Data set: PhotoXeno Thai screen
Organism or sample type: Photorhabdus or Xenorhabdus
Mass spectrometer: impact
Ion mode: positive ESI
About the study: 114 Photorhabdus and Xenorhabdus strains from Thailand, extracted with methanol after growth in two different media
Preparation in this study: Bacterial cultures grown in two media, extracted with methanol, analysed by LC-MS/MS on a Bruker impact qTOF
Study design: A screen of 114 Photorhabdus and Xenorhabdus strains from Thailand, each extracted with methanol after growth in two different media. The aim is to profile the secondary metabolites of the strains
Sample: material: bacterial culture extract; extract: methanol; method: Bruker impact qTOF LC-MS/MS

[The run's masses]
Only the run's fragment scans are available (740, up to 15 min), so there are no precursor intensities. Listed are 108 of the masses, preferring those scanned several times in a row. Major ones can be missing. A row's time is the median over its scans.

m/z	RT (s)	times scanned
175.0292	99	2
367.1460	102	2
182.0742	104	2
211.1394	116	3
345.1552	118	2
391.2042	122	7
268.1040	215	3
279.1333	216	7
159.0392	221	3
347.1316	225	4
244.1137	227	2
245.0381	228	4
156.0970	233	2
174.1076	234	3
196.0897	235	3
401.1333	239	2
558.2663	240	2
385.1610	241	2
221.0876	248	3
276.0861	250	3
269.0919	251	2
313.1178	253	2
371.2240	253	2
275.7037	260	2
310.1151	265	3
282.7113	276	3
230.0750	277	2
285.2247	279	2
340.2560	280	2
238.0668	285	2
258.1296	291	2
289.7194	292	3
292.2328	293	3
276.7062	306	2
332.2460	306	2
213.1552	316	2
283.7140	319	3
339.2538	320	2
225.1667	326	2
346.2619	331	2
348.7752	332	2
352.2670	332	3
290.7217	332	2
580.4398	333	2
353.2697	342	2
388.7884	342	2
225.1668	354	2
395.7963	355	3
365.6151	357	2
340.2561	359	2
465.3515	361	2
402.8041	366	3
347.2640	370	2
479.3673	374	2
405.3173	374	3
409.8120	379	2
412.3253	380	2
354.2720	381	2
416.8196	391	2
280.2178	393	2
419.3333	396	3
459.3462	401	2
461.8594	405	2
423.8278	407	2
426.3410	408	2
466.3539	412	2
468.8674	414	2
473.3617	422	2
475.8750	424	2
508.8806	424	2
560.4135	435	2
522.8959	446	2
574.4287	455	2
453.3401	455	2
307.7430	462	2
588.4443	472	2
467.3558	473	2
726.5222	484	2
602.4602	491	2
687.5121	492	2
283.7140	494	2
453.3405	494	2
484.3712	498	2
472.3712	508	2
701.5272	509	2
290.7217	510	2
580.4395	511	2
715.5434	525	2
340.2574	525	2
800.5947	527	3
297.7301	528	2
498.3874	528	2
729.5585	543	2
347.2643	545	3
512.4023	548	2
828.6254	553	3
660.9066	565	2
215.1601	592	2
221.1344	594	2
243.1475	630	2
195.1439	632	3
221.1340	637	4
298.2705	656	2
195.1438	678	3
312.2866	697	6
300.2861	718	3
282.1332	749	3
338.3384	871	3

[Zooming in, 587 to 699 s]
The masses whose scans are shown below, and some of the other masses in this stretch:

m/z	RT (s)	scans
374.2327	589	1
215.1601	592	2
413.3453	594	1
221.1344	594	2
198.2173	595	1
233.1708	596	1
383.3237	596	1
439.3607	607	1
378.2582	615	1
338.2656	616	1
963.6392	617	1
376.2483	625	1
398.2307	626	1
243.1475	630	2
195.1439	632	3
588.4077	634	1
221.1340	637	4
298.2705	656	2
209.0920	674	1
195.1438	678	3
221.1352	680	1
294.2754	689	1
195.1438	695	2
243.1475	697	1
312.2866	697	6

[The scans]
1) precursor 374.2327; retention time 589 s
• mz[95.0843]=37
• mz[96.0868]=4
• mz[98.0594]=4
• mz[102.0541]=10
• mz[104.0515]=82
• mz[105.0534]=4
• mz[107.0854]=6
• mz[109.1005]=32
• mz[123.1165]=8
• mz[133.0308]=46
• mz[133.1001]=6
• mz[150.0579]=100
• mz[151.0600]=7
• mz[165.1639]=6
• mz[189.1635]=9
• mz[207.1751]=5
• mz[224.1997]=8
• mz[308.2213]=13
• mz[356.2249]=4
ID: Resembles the [M+H]+ spectrum of 3-hydroxytetradecanoyl cysteine (CCCCCCCCCCCC(O)CC(=O)NC(CS)C(=O)O, m/z 348.2203); the precursor differs by +C2H2. (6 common, 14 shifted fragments) That gives C19H35NO4S ([M+H]+). Probably C2H2 more (two carbons and a double bond); the site is not known. The link is tentative.
Fragment ions:
- m/z 356.2249 C19H34NO3S+
- m/z 224.1997 C14H26NO+
- m/z 207.1751 C14H23O+
- m/z 189.1635 C14H21+
- m/z 150.0579 C5H12NO2S+
- m/z 133.1001 C10H13+
- m/z 133.0308 C5H9O2S+
- m/z 123.1165 C9H15+
- m/z 109.1005 C8H13+
- m/z 107.0854 C8H11+
- m/z 104.0515 C4H10NS+
- m/z 102.0541 C4H8NO2+
- m/z 98.0594 C5H8NO+
- m/z 95.0843 C7H11+

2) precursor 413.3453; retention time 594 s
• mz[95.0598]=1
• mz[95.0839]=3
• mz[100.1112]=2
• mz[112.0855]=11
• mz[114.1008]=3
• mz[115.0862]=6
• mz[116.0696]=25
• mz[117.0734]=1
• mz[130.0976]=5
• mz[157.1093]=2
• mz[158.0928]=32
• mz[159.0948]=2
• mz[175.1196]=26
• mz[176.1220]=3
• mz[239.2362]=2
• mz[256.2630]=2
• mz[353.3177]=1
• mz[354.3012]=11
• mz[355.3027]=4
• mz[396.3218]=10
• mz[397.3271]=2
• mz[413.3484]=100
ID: [M+H]+ of C16:0 N-Acyl Arginine (C22H44N4O3); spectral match. CCCCCCCCCCCCCCCC(=O)NC(CCCN=C(N)N)C(=O)O Chain, branch and double-bond positions are not determined.
Fragment ions:
- m/z 413.3484 C22H45N4O3+ (precursor)
- m/z 396.3218 C22H42N3O3+
- m/z 354.3012 C21H40NO3+
- m/z 353.3177 C21H41N2O2+
- m/z 256.2630 C16H34NO+
- m/z 239.2362 C16H31O+
- m/z 130.0976 C5H12N3O+
- m/z 116.0696 C5H10NO2+
- m/z 115.0862 C5H11N2O+
- m/z 114.1008 C5H12N3+
- m/z 112.0855 C5H10N3+
- m/z 95.0839 C7H11+
- m/z 95.0598 C5H7N2+

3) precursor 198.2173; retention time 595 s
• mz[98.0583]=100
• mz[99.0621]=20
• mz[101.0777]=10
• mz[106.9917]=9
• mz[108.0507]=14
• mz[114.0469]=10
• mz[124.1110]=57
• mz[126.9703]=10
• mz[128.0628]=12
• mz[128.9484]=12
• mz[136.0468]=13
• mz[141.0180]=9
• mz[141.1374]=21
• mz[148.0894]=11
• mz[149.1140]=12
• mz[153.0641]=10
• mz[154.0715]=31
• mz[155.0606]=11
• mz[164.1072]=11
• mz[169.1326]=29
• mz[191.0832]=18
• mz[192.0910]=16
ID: No confident formula. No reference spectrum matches.

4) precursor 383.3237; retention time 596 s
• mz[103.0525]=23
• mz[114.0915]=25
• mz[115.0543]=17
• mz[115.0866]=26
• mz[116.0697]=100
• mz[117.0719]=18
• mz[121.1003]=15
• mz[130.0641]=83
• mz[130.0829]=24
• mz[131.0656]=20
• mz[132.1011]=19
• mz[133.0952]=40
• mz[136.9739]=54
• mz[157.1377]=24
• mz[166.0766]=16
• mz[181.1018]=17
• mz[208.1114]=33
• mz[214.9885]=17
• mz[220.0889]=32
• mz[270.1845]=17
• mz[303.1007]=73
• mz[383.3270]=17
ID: Composition C22H43N2O3+; not identified further. A better scan would help confirm this.

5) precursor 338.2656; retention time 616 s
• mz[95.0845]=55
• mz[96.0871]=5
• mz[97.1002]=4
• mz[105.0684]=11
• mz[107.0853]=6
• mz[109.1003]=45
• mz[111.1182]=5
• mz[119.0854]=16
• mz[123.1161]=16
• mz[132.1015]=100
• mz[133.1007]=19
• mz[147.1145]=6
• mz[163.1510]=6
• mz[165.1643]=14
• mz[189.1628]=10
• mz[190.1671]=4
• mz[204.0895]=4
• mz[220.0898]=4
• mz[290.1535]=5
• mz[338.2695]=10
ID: Likely formula C20H35NO3 ([M+H]+, ion C20H36NO3+).
Fragment ions:
- m/z 338.2695 C20H36NO3+ (precursor)
- m/z 189.1628 C14H21+
- m/z 165.1643 C12H21+
- m/z 147.1145 C11H15+
- m/z 133.1007 C10H13+
- m/z 132.1015 C6H14NO2+
- m/z 123.1161 C9H15+
- m/z 119.0854 C9H11+
- m/z 109.1003 C8H13+
- m/z 107.0853 C8H11+
- m/z 105.0684 C8H9+
- m/z 97.1002 C7H13+
- m/z 95.0845 C7H11+

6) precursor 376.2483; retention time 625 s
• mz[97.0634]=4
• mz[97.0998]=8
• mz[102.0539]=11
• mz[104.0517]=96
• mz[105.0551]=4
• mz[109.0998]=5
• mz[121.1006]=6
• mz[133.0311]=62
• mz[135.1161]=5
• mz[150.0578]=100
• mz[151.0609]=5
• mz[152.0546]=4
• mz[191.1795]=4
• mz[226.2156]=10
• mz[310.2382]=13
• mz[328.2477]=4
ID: Likely formula C19H37NO4S ([M+H]+, ion C19H38NO4S+).
Ranked candidates for C19H37NO4S [M+H]+:
- 3-hydroxytetradecanoyl methionine, CCCCCCCCCCCC(O)CC(=O)NC(CCSC)C(=O)O (in silico): 0.21
- not listed: 0.79
Fragment ions:
- m/z 328.2477 C18H34NO4+
- m/z 310.2382 C18H32NO3+
- m/z 226.2156 C14H28NO+
- m/z 191.1795 C14H23+
- m/z 150.0578 C5H12NO2S+
- m/z 135.1161 C10H15+
- m/z 133.0311 C5H9O2S+
- m/z 121.1006 C9H13+
- m/z 109.0998 C8H13+
- m/z 104.0517 C4H10NS+
- m/z 102.0539 C4H8NO2+
- m/z 97.0998 C7H13+
- m/z 97.0634 C6H9O+

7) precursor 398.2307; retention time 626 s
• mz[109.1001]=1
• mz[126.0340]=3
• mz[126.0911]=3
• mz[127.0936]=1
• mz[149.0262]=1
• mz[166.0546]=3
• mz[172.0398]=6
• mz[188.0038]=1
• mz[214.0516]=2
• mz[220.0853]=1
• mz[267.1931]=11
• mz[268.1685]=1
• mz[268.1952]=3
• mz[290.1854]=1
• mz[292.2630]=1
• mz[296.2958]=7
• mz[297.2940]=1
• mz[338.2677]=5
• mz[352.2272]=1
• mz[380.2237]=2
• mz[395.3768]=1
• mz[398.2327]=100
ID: Comes out with scan 6, and the two masses fit one molecule, C19H37NO4S, as [M+H]+ there and [M+Na]+ here. So this ion is probably C19H37NNaO4S+.
Ranked candidates for C19H37NO4S [M+Na]+:
- 3-hydroxytetradecanoyl methionine, CCCCCCCCCCCC(O)CC(=O)NC(CCSC)C(=O)O (in silico): 0.17
- not listed: 0.83
Fragment ions:
- m/z 398.2327 C19H37NNaO4S+ (precursor)
- m/z 380.2237 C19H35NNaO3S+
- m/z 352.2272 C18H35NNaO2S+
- m/z 338.2677 C18H37NNaO3+
- m/z 292.2630 C19H34NO+
- m/z 149.0262 C5H9O3S+
- m/z 126.0911 C7H12NO+
- m/z 109.1001 C8H13+

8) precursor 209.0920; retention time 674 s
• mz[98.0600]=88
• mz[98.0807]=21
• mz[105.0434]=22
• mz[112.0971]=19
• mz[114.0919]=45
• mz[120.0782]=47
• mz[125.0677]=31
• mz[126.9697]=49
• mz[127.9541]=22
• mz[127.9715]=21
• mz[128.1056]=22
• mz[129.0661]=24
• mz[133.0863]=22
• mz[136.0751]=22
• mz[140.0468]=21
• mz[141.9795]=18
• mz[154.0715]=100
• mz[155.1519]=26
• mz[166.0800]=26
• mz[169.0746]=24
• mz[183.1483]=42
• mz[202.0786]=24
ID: No confident formula. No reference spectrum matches.

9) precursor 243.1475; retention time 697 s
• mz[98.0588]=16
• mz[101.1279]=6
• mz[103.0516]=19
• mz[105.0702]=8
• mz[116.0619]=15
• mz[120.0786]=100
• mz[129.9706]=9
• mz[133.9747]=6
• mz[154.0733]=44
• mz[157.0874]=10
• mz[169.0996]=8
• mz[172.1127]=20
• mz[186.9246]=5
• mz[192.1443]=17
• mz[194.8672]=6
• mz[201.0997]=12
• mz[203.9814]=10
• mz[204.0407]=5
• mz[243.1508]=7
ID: Ion formula probably C15H19N2O+.
Fragment ions:
- m/z 201.0997 C12H13N2O+
- m/z 172.1127 C12H14N+
- m/z 169.0996 C13H13+
- m/z 120.0786 C8H10N+
- m/z 105.0702 C8H9+
- m/z 98.0588 C5H8NO+

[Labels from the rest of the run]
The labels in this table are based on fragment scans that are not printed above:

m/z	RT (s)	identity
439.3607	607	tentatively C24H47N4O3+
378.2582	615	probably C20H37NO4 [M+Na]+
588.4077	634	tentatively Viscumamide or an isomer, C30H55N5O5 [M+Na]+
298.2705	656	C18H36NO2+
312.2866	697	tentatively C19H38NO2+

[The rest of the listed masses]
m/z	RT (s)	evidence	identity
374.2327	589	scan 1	probably C19H35NO4S [M+H]+
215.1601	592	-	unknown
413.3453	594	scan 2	putatively C16:0 N-Acyl Arginine or an isomer, C22H44N4O3 [M+H]+
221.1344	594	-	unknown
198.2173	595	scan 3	unknown
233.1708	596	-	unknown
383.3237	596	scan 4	probably C22H43N2O3+
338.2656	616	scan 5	probably C20H35NO3 [M+H]+
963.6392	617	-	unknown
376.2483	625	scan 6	probably C19H37NO4S [M+H]+
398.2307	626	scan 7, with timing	probably [M+Na]+ of the molecule that gives 376.2483 (C19H37NO4S)
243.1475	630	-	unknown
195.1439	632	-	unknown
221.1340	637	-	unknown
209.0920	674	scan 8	unknown
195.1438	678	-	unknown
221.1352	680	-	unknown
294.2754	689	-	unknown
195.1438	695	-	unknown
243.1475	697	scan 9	tentatively C15H19N2O+

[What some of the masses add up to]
- At 625 s, 2 masses probably come from one molecule, C19H37NO4S: 376.2483 [M+H]+ and 398.2307 [M+Na]+.